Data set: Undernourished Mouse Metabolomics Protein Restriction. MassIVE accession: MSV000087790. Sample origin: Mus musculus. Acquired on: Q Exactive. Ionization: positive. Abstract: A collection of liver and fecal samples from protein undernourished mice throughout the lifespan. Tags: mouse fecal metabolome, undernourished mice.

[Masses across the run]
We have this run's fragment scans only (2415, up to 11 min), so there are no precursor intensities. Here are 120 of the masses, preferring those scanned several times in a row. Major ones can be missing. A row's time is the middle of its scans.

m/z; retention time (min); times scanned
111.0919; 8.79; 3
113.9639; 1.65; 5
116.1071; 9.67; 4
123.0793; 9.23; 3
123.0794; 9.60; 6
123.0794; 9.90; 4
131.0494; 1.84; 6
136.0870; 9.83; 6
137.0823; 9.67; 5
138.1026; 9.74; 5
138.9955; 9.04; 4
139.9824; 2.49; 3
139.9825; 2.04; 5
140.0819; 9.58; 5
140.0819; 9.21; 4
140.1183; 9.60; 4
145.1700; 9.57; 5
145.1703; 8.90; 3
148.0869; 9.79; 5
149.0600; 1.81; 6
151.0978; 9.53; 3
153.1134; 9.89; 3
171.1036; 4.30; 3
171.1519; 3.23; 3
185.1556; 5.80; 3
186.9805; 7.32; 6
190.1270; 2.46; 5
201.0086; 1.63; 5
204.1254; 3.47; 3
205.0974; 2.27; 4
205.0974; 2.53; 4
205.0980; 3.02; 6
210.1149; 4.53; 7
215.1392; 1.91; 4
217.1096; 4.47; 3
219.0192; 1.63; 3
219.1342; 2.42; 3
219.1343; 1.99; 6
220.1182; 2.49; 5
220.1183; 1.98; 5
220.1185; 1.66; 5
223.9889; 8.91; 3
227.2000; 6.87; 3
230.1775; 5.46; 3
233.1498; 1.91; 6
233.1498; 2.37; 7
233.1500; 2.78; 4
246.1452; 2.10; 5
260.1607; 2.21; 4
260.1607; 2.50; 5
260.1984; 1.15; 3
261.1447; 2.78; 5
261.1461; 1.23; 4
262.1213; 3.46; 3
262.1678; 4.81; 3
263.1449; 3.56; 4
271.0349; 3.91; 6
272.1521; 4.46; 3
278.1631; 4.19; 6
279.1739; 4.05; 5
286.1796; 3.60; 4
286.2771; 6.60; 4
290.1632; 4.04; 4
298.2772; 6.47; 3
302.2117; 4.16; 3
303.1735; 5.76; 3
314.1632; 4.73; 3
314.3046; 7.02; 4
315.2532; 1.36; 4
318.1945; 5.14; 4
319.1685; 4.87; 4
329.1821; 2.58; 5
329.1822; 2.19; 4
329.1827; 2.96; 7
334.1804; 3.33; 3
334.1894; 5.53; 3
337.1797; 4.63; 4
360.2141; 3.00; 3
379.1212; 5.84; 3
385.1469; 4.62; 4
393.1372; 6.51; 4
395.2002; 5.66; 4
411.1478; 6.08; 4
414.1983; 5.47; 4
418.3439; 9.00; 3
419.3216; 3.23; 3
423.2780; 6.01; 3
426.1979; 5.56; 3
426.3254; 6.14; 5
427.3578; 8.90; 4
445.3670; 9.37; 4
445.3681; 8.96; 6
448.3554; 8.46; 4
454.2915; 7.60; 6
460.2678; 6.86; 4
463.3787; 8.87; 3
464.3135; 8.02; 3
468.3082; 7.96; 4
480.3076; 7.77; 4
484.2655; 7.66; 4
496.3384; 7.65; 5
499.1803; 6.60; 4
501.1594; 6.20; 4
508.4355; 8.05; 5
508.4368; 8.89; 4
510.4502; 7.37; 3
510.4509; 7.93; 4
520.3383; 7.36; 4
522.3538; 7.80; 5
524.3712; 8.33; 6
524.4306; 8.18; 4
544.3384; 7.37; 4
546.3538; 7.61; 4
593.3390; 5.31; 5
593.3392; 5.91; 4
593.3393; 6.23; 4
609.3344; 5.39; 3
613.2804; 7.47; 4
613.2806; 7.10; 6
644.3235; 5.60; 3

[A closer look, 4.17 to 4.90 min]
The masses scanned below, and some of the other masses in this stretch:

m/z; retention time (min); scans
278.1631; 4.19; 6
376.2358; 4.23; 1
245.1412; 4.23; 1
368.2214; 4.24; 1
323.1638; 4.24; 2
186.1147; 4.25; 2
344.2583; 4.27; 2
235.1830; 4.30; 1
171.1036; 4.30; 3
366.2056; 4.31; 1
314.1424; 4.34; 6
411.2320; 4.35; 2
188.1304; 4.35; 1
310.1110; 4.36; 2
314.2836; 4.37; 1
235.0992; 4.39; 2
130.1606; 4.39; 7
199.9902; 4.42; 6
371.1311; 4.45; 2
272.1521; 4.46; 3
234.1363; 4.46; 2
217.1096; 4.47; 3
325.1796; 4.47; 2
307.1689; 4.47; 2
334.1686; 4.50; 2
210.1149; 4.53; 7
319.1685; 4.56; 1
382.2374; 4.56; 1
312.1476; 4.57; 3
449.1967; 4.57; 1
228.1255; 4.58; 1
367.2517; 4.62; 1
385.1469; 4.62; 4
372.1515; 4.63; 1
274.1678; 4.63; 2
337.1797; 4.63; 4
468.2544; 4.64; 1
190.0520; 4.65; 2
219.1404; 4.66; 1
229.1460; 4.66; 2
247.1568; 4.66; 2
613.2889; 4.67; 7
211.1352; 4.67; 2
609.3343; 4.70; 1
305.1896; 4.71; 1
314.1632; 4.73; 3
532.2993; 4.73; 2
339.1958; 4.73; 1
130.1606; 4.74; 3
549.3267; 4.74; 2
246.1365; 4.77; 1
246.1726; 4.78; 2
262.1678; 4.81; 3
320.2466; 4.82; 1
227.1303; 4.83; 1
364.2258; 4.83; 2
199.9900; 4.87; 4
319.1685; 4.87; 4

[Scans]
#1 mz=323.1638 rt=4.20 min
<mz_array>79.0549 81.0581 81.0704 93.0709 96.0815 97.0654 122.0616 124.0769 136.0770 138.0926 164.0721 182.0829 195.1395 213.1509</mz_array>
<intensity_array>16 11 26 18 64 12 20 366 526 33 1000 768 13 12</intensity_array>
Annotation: Best ion formula, uncertain: C16H23N2O5+. This scan alone may not settle the call.
Fragment ions:
- 182.0829: C9H12NO3+
- 164.0721: C9H10NO2+
- 136.0770: C8H10NO+
- 124.0769: C7H10NO+
- 96.0815: C6H10N+

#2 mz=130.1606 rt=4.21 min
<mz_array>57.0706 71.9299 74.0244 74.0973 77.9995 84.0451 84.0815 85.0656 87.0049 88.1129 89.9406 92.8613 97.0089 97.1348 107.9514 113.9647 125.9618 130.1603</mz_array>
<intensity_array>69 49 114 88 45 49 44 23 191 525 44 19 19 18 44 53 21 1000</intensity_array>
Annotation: Best ion formula, uncertain: C8H20N+. This scan alone may not settle the call.
Fragment ions:
- 130.1603: precursor
- 88.1129: C5H14N+ loss of C3H6
- 74.0973: C4H12N+ loss of C4H8
- 57.0706: C4H9+ loss of C4H11N

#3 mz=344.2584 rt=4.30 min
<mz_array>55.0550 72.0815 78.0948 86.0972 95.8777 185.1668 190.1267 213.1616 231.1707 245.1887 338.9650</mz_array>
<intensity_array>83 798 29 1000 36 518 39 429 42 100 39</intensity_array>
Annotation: Best ion formula, uncertain: C17H34N3O4+. This scan alone may not settle the call.
Fragment ions:
- 231.1707: C11H23N2O3+
- 185.1668: C10H21N2O+
- 86.0972: C5H12N+
- 72.0815: C4H10N+
- 55.0550: C4H7+

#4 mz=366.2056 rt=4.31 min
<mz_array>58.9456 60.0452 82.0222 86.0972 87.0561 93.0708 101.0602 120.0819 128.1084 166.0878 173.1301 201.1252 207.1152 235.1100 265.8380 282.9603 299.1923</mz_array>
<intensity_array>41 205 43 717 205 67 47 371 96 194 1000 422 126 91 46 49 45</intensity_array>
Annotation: Ion C18H28N3O5+, likely [M+H]+ of C18H27N3O5; structure open. This scan alone may not settle the call.
Possible structures for C18H27N3O5 [M+H]+ (probability):
- Ser-Phe-Leu, CC(C)CC(NC(=O)C(Cc1ccccc1)NC(=O)C(N)CO)C(=O)O: 0.16
- Ser-Phe-Ile, CCC(C)C(NC(=O)C(Cc1ccccc1)NC(=O)C(N)CO)C(=O)O: 0.11
- something else: 0.73
Fragment ions:
- 173.1301: C8H17N2O2+
- 166.0878: C9H12NO2+
- 128.1084: C7H14NO+
- 120.0819: C8H10N+
- 101.0602: C5H9O2+
- 93.0708: C7H9+
- 87.0561: C3H7N2O+
- 86.0972: C5H12N+
- 60.0452: C2H6NO+

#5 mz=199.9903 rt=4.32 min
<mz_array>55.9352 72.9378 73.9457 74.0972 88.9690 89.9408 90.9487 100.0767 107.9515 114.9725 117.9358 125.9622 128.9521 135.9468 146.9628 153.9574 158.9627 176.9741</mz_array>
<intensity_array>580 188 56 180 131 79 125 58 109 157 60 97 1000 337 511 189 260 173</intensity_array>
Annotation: Reads as inorganic or metal-containing ion.

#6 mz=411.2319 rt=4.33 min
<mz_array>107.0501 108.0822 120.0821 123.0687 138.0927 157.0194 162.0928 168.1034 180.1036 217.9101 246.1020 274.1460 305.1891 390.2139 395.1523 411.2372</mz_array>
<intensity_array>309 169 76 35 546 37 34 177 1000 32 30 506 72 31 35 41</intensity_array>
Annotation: Ion C24H31N2O4+, likely [M+H]+ of C24H30N2O4; structure open. This scan alone may not settle the call.
Fragment ions:
- 180.1036: C10H14NO2+
- 168.1034: C9H14NO2+
- 138.0927: C8H12NO+
- 120.0821: C8H10N+
- 108.0822: C7H10N+
- 107.0501: C7H7O+

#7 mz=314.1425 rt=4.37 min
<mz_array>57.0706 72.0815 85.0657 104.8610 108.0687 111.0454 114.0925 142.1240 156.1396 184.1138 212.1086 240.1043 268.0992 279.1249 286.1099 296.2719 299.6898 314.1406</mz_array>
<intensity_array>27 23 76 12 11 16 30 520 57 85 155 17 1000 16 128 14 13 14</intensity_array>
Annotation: [M+H]+ of C18H19NO4; best candidate, uncertain: Coumarin 314, CCOC(=O)c1cc2cc3c4c(c2oc1=O)CCCN4CCC3. This scan alone may not settle the call.
Possible structures for C18H19NO4 [M+H]+ (probability):
- Coumarin 314, CCOC(=O)c1cc2cc3c4c(c2oc1=O)CCCN4CCC3: 0.53
- something else: 0.47
Fragment ions:
- 314.1406: precursor
- 286.1099: C16H16NO4+ loss of C2H4
- 268.0992: C16H14NO3+ loss of C2H6O
- 212.1086: C14H14NO+
- 184.1138: C13H14N+
- 85.0657: C5H9O+

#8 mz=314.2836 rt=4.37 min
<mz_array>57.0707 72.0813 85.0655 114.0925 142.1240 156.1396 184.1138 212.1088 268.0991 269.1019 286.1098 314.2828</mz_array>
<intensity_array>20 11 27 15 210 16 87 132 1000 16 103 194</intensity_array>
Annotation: Best ion formula, uncertain: C17H36N3O2+. This scan alone may not settle the call. Some main peaks are unassigned, so the spectrum may be mixed.

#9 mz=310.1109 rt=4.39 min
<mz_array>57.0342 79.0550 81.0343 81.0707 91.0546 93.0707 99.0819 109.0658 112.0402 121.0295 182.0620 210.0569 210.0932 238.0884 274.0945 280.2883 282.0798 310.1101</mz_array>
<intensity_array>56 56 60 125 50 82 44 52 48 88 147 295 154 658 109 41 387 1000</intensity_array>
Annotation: Best ion formula, uncertain: C15H20NO4S+.
Fragment ions:
- 310.1101: precursor
- 282.0798: C13H16NO4S+ loss of C2H4
- 121.0295: C7H5O2+
- 112.0402: C5H6NO2+
- 109.0658: C7H9O+
- 99.0819: C6H11O+
- 93.0707: C7H9+
- 91.0546: C7H7+
- 81.0707: C6H9+
- 81.0343: C5H5O+
- 79.0550: C6H7+
- 57.0342: C3H5O+

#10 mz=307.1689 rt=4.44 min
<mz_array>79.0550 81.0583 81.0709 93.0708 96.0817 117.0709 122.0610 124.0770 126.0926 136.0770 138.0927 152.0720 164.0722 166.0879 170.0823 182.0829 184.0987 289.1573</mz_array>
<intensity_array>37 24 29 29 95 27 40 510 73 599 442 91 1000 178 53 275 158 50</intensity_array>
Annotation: Best ion formula, uncertain: C16H23N2O4+. This scan alone may not settle the call.
Fragment ions:
- 289.1573: C16H21N2O3+ loss of H2O
- 184.0987: C9H14NO3+
- 182.0829: C9H12NO3+
- 170.0823: C8H12NO3+
- 166.0879: C9H12NO2+
- 164.0722: C9H10NO2+
- 152.0720: C8H10NO2+
- 138.0927: C8H12NO+
- 136.0770: C8H10NO+
- 126.0926: C7H12NO+
- 124.0770: C7H10NO+
- 96.0817: C6H10N+

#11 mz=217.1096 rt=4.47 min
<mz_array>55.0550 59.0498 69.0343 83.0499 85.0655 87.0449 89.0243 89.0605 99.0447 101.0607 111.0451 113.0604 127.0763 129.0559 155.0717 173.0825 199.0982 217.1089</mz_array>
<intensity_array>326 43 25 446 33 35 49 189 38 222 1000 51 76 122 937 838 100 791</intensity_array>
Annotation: [M+H]+ of C10H16O5; best candidate, uncertain: Lactone G (AA-DEG), O=C1CCCCC(=O)OCCOCCO1.
Possible structures for C10H16O5 [M+H]+ (probability):
- Lactone G (AA-DEG), O=C1CCCCC(=O)OCCOCCO1: 0.61
- something else: 0.39
Fragment ions:
- 217.1089: precursor
- 199.0982: C10H15O4+ loss of H2O
- 173.0825: C8H13O4+ loss of C2H4O
- 155.0717: C8H11O3+ loss of C2H6O2
- 129.0559: C6H9O3+ loss of C4H8O2
- 127.0763: C7H11O2+ loss of C3H6O3
- 113.0604: C6H9O2+
- 111.0451: C6H7O2+
- 101.0607: C5H9O2+
- 89.0605: C4H9O2+
- 89.0243: C3H5O3+
- 83.0499: C5H7O+
- 59.0498: C3H7O+
- 55.0550: C4H7+

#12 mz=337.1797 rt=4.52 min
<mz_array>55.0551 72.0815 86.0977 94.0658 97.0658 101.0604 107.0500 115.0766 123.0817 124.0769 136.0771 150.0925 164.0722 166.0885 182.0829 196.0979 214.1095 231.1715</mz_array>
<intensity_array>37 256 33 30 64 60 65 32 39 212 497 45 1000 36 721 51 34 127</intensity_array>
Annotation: Best ion formula, uncertain: C17H25N2O5+. This scan alone may not settle the call.
Fragment ions:
- 196.0979: C10H14NO3+
- 182.0829: C9H12NO3+
- 164.0722: C9H10NO2+
- 150.0925: C9H12NO+
- 136.0771: C8H10NO+
- 124.0769: C7H10NO+
- 107.0500: C7H7O+
- 101.0604: C5H9O2+
- 97.0658: C6H9O+
- 72.0815: C4H10N+

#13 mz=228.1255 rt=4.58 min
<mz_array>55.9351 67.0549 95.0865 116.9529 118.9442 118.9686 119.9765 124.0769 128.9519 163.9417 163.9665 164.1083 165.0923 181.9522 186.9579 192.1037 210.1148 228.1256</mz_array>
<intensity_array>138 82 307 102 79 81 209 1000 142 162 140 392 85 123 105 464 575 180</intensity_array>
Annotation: Ion C11H18NO4+, likely [M+H]+ of C11H17NO4; structure open. This scan alone may not settle the call.
Fragment ions:
- 228.1256: precursor
- 210.1148: C11H16NO3+ loss of H2O
- 192.1037: C11H14NO2+ loss of 2 H2O
- 165.0923: C10H13O2+ loss of CH5NO2
- 164.1083: C10H14NO+ loss of CH2O2 + H2O
- 124.0769: C7H10NO+
- 95.0865: C7H11+
- 67.0549: C5H7+

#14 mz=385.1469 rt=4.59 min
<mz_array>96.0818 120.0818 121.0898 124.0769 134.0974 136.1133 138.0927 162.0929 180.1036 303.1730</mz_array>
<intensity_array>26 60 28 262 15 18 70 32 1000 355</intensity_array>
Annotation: Best ion formula, uncertain: C16H26NaO9+. Another ion of the same compound would help confirm this. Some main peaks are unassigned, so the spectrum may be mixed.

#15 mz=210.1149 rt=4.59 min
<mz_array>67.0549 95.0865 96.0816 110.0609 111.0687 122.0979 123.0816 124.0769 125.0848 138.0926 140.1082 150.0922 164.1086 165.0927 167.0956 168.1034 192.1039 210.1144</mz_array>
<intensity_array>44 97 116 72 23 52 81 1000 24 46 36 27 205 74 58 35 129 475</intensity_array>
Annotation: Comes out with scan 13, and the two masses fit one molecule, C11H17NO4, as [M+H]+ there and [M+H-H2O]+ here. That would make the ion C11H16NO3+.
Fragment ions:
- 210.1144: precursor
- 192.1039: C11H14NO2+ loss of H2O
- 165.0927: C10H13O2+ loss of CH3NO
- 164.1086: C10H14NO+ loss of CH2O2
- 138.0926: C8H12NO+ loss of C3H4O2
- 124.0769: C7H10NO+ loss of C4H6O2
- 123.0816: C8H11O+ loss of C3H5NO2
- 122.0979: C8H12N+ loss of C3H4O3
- 110.0609: C6H8NO+
- 96.0816: C6H10N+
- 95.0865: C7H11+
- 67.0549: C5H7+

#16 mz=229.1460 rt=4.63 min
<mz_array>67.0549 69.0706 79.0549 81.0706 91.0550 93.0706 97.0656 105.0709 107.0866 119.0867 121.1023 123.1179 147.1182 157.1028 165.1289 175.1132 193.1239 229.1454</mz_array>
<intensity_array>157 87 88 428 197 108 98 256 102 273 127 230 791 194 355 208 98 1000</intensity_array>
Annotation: A weak lead: FA 12:2;O2, C12H20O4, [M+H]+. This scan alone may not settle the call.
Fragment ions:
- 229.1454: precursor
- 193.1239: C12H17O2+ loss of 2 H2O
- 175.1132: C12H15O+ loss of 3 H2O
- 165.1289: C11H17O+ loss of CH2O2 + H2O
- 157.1028: C12H13+
- 147.1182: C11H15+
- 123.1179: C9H15+
- 121.1023: C9H13+
- 119.0867: C9H11+
- 107.0866: C8H11+
- 105.0709: C8H9+
- 97.0656: C6H9O+
- 93.0706: C7H9+
- 91.0550: C7H7+
- 81.0706: C6H9+
- 79.0549: C6H7+
- 69.0706: C5H9+
- 67.0549: C5H7+

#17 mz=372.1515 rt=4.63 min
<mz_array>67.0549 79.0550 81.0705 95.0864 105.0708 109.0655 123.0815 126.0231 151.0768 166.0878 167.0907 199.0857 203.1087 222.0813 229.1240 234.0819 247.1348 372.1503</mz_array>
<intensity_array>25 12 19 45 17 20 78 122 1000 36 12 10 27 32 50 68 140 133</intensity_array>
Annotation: Ion C17H26NO6S+, likely [M+H]+ of C17H25NO6S; structure open. This scan alone may not settle the call.
Possible structures for C17H25NO6S [M+H]+ (probability):
- Cc1c(O)cc2c(c1C)OC(C)(CCC(=O)NCCS(=O)(=O)O)CC2 (in silico): 0.14
- something else: 0.86
Fragment ions:
- 372.1503: precursor
- 234.0819: C9H16NO4S+
- 151.0768: C9H11O2+
- 126.0231: C2H8NO3S+
- 123.0815: C8H11O+
- 95.0864: C7H11+

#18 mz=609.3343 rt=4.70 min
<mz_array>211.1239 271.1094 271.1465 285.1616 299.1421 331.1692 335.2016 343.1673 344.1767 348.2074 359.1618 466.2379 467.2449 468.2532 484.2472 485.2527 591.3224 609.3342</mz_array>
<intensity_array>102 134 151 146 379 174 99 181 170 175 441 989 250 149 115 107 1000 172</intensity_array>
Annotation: Ion C33H45N4O7+, likely [M+H]+ of C33H44N4O7; structure open. This scan alone may not settle the call.
Fragment ions:
- 609.3342: precursor
- 591.3224: C33H43N4O6+ loss of H2O
- 485.2527: C28H37O7+
- 348.2074: C22H26N3O+
- 344.1767: C22H22N3O+
- 335.2016: C23H27O2+
- 211.1239: C14H15N2+

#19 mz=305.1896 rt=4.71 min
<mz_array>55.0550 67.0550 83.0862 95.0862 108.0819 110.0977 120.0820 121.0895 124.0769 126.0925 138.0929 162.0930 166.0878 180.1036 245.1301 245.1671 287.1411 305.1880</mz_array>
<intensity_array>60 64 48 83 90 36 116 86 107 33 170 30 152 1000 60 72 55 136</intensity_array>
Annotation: Best ion formula, uncertain: C17H25N2O3+. This scan alone may not settle the call.
Fragment ions:
- 305.1880: precursor
- 245.1671: C15H21N2O+ loss of C2H4O2
- 245.1301: C14H17N2O2+ loss of C3H8O
- 180.1036: C10H14NO2+
- 166.0878: C9H12NO2+
- 138.0929: C8H12NO+
- 124.0769: C7H10NO+
- 120.0820: C8H10N+
- 108.0819: C7H10N+
- 95.0862: C7H11+
- 83.0862: C6H11+
- 67.0550: C5H7+
- 55.0550: C4H7+

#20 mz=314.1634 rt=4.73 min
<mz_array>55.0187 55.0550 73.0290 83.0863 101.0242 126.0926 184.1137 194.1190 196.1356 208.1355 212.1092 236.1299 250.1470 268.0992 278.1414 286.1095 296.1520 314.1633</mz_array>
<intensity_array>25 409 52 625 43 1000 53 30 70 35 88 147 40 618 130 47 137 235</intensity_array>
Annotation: Best ion formula, uncertain: C15H24NO6+. This scan alone may not settle the call.
Fragment ions:
- 314.1633: precursor
- 296.1520: C15H22NO5+ loss of H2O
- 278.1414: C15H20NO4+ loss of 2 H2O
- 236.1299: C13H18NO3+ loss of C2H6O3
- 212.1092: C14H14NO+
- 184.1137: C13H14N+
- 126.0926: C7H12NO+
- 101.0242: C4H5O3+
- 83.0863: C6H11+
- 73.0290: C3H5O2+
- 55.0550: C4H7+

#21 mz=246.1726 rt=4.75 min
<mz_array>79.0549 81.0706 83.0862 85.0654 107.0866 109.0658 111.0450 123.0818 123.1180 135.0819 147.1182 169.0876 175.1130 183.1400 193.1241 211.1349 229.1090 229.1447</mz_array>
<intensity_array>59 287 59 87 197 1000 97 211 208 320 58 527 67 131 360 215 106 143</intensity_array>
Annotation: Best ion formula, uncertain: C12H24NO4+. Another ion of the same compound would help confirm this.
Fragment ions:
- 229.1447: C12H21O4+ loss of NH3
- 211.1349: C12H19O3+ loss of H2O + NH3
- 193.1241: C12H17O2+ loss of 2 H2O + NH3
- 183.1400: C11H19O2+ loss of CH5NO2
- 175.1130: C12H15O+
- 169.0876: C9H13O3+
- 147.1182: C11H15+
- 135.0819: C9H11O+
- 123.1180: C9H15+
- 123.0818: C8H11O+
- 111.0450: C6H7O2+
- 109.0658: C7H9O+
- 107.0866: C8H11+
- 85.0654: C5H9O+
- 83.0862: C6H11+
- 81.0706: C6H9+
- 79.0549: C6H7+

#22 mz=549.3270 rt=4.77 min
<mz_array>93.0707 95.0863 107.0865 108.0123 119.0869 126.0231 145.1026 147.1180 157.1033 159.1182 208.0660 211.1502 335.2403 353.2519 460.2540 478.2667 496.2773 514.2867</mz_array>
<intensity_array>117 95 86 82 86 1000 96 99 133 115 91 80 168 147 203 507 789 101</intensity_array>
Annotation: Ion C26H49N2O8S+, likely [M+NH4]+ of C26H45NO8S; structure open. Likely class: Steroids and steroid derivatives. This scan alone may not settle the call.
Fragment ions:
- 514.2867: C26H44NO7S+ loss of H2O + NH3
- 496.2773: C26H42NO6S+ loss of 2 H2O + NH3
- 478.2667: C26H40NO5S+
- 460.2540: C26H38NO4S+
- 159.1182: C12H15+
- 157.1033: C9H17S+
- 147.1180: C11H15+
- 126.0231: C2H8NO3S+
- 119.0869: C9H11+
- 108.0123: C2H6NO2S+
- 107.0865: C8H11+
- 95.0863: C7H11+
- 93.0707: C7H9+

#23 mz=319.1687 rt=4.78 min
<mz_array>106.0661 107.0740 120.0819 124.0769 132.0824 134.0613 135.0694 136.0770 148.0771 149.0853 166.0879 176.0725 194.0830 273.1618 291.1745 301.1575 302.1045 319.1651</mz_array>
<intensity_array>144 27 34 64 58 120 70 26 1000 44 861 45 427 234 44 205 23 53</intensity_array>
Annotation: Best ion formula, uncertain: C17H23N2O4+. This scan alone may not settle the call.
Fragment ions:
- 319.1651: precursor
- 301.1575: C17H21N2O3+ loss of H2O
- 273.1618: C16H21N2O2+ loss of CH2O2
- 194.0830: C10H12NO3+
- 176.0725: C10H10NO2+
- 166.0879: C9H12NO2+
- 148.0771: C9H10NO+
- 134.0613: C8H8NO+
- 132.0824: C9H10N+
- 124.0769: C7H10NO+
- 106.0661: C7H8N+

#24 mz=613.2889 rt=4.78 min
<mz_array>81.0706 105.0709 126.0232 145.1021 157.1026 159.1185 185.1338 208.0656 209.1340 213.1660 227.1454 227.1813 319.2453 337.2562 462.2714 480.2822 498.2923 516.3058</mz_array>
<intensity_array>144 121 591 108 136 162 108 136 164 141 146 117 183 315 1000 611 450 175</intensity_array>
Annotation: [M+NH4]+ of C26H45NO10S2; a weak lead is 3-Sulfocholyltaurine, CC(CCC(=O)NCCS(=O)(=O)O)C1CCC2C3C(O)CC4CC(OS(=O)(=O)O)CCC4(C)C3CC(O)C12C or something close to it. Likely class: Steroids and steroid derivatives.
Possible structures for C26H45NO10S2 [M+NH4]+ (probability):
- 3-Sulfocholyltaurine, CC(CCC(=O)NCCS(=O)(=O)O)C1CCC2C3C(O)CC4CC(OS(=O)(=O)O)CCC4(C)C3CC(O)C12C: 0.26
- CC(CCC(=O)NCCS(=O)(=O)O)C1CCC2C3C(OS(=O)(=O)O)CC4CC(O)CCC4(C)C3CC(O)C12C: 0.16
- something else: 0.58
Fragment ions:
- 498.2923: C23H48NO6S2+
- 208.0656: C7H14NO4S+
- 157.1026: C12H13+
- 145.1021: C11H13+
- 126.0232: C2H8NO3S+
- 105.0709: C8H9+
- 81.0706: C6H9+

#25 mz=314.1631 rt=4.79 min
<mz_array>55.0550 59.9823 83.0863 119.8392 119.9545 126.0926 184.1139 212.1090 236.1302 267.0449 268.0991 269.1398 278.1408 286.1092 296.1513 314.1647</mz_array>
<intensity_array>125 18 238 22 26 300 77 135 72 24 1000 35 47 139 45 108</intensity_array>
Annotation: Best ion formula, uncertain: C15H24NO6+. This scan alone may not settle the call. Some main peaks are unassigned, so the spectrum may be mixed.

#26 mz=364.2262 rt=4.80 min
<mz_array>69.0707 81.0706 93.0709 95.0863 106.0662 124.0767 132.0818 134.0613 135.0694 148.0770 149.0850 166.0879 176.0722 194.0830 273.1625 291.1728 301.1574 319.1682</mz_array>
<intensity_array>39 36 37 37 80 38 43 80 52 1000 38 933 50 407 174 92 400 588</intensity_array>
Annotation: Best ion formula, uncertain: C19H30N3O4+. The call may need more than this one scan.
Fragment ions:
- 319.1682: C17H23N2O4+ loss of C2H7N
- 301.1574: C17H21N2O3+
- 273.1625: C16H21N2O2+ loss of C3H9NO2
- 194.0830: C10H12NO3+
- 176.0722: C10H10NO2+
- 166.0879: C9H12NO2+
- 148.0770: C9H10NO+
- 134.0613: C8H8NO+
- 132.0818: C9H10N+
- 106.0662: C7H8N+

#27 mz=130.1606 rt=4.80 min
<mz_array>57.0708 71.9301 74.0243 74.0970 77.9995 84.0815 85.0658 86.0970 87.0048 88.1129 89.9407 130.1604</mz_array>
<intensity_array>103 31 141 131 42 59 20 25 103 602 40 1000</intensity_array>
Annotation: Best ion formula, uncertain: C8H20N+. Likely class: Organonitrogen compounds. This scan alone may not settle the call.
Fragment ions:
- 130.1604: precursor
- 88.1129: C5H14N+ loss of C3H6
- 86.0970: C5H12N+ loss of C3H8
- 74.0970: C4H12N+ loss of C4H8
- 57.0708: C4H9+ loss of C4H11N

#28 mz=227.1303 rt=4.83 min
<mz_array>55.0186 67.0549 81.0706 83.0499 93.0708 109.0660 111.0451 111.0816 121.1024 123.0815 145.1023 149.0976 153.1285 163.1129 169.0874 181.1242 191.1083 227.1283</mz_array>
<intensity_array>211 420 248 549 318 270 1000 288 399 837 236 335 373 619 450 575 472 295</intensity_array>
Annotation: Best ion formula, uncertain: C12H19O4+. This scan alone may not settle the call.
Fragment ions:
- 227.1283: precursor
- 191.1083: C12H15O2+ loss of 2 H2O
- 181.1242: C11H17O2+ loss of CH2O2
- 169.0874: C9H13O3+ loss of C3H6O
- 163.1129: C11H15O+ loss of CH2O2 + H2O
- 153.1285: C10H17O+ loss of C2H2O3
- 149.0976: C10H13O+ loss of C2H6O3
- 145.1023: C11H13+
- 123.0815: C8H11O+
- 121.1024: C9H13+
- 111.0816: C7H11O+
- 111.0451: C6H7O2+
- 109.0660: C7H9O+
- 93.0708: C7H9+
- 83.0499: C5H7O+
- 81.0706: C6H9+
- 67.0549: C5H7+
- 55.0186: C3H3O+

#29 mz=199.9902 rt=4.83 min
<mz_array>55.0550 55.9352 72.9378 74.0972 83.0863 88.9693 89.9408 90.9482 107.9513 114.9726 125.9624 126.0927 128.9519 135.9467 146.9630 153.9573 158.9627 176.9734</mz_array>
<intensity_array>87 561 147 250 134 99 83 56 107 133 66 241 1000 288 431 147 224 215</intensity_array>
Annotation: Reads as inorganic or metal-containing ion.

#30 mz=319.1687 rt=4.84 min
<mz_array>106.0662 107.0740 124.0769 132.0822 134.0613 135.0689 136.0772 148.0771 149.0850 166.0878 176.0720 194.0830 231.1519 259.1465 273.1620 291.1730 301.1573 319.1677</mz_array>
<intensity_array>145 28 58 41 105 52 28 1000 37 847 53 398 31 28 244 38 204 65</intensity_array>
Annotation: Best ion formula, uncertain: C17H23N2O4+. This scan alone may not settle the call.
Fragment ions:
- 319.1677: precursor
- 301.1573: C17H21N2O3+ loss of H2O
- 273.1620: C16H21N2O2+ loss of CH2O2
- 194.0830: C10H12NO3+
- 176.0720: C10H10NO2+
- 166.0878: C9H12NO2+
- 148.0771: C9H10NO+
- 134.0613: C8H8NO+
- 132.0822: C9H10N+
- 124.0769: C7H10NO+
- 106.0662: C7H8N+

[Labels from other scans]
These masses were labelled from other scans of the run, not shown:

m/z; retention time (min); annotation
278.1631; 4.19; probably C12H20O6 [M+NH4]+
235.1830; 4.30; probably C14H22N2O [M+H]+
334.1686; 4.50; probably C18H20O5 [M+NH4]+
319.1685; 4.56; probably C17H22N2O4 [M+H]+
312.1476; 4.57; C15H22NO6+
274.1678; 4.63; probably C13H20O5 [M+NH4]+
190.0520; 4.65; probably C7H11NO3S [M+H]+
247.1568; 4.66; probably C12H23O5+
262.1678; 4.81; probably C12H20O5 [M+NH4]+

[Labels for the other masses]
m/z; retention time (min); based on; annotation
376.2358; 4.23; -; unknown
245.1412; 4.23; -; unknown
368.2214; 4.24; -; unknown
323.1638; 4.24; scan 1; tentatively C16H23N2O5+
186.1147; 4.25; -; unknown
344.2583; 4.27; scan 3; tentatively C17H34N3O4+
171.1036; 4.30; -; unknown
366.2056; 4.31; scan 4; probably C18H27N3O5 [M+H]+
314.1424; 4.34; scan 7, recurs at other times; tentatively Coumarin 314, C18H19NO4 [M+H]+, usually a lab contaminant (perhaps background, or a peak's tail)
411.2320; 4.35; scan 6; probably C24H30N2O4 [M+H]+
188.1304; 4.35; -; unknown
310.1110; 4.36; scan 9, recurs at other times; tentatively C15H20NO4S+ (perhaps background, or a peak's tail)
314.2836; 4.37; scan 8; tentatively C17H36N3O2+ (the spectrum may be mixed)
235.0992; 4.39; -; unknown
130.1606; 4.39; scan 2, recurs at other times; tentatively C8H20N+ (perhaps background, or a peak's tail)
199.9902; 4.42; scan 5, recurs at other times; probably an inorganic or metal-containing ion (perhaps background, or a peak's tail)
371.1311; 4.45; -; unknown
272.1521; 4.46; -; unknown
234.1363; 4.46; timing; probably [M+NH4]+ of the molecule that gives 217.1096 (tentatively Lactone G (AA-DEG)), usually a lab contaminant
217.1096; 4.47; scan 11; tentatively Lactone G (AA-DEG), C10H16O5 [M+H]+, usually a lab contaminant
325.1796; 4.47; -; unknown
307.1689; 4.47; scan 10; tentatively C16H23N2O4+
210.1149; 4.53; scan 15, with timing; probably [M+H-H2O]+ of the molecule that gives 228.1255 (C11H17NO4)
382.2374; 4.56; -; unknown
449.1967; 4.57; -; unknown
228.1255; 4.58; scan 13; probably C11H17NO4 [M+H]+
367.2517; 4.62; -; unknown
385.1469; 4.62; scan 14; tentatively C16H26NaO9+ (the spectrum may be mixed)
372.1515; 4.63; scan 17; probably C17H25NO6S [M+H]+
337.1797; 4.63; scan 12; tentatively C17H25N2O5+
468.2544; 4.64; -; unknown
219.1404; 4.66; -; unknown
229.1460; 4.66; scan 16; tentatively FA 12:2;O2, C12H20O4 [M+H]+
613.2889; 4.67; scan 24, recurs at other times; tentatively 3-Sulfocholyltaurine or an isomer, C26H45NO10S2 [M+NH4]+ (perhaps background, or a peak's tail)
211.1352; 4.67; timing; probably [M+H-H2O]+ of the molecule that gives 229.1460 (tentatively FA 12:2;O2)
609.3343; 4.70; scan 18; probably C33H44N4O7 [M+H]+
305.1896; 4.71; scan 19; tentatively C17H25N2O3+
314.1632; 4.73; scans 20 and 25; tentatively C15H24NO6+
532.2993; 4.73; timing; probably [M+H]+ of the molecule that gives 549.3267 (C26H45NO8S)
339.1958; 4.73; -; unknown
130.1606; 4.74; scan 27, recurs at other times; tentatively C8H20N+ (perhaps background, or a peak's tail)
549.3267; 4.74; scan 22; probably C26H45NO8S [M+NH4]+
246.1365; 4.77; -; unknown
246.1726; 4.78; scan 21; tentatively C12H24NO4+
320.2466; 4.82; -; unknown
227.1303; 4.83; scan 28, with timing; probably [M+H-H2O]+ of the molecule that gives 262.1678 (C12H20O5)
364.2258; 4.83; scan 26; tentatively C19H30N3O4+
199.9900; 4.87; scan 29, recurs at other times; probably an inorganic or metal-containing ion (perhaps background, or a peak's tail)
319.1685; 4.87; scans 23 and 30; tentatively C17H23N2O4+

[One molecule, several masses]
- At 4.47 min, 2 masses probably come from one molecule, tentatively Lactone G (AA-DEG) (C10H16O5), usually a lab contaminant: 217.1096 [M+H]+ and 234.1363 [M+NH4]+.
- At 4.58 min, 2 masses probably come from one molecule, C11H17NO4: 228.1255 [M+H]+ and 210.1149 [M+H-H2O]+.
- At 4.66 min, 2 masses probably come from one molecule, tentatively FA 12:2;O2 (C12H20O4): 229.1460 [M+H]+ and 211.1352 [M+H-H2O]+.
- At 4.74 min, 2 masses probably come from one molecule, C26H45NO8S: 549.3267 [M+NH4]+ and 532.2993 [M+H]+.
- At 4.81 min, 2 masses probably come from one molecule, C12H20O5: 262.1678 [M+NH4]+ and 227.1303 [M+H-H2O]+.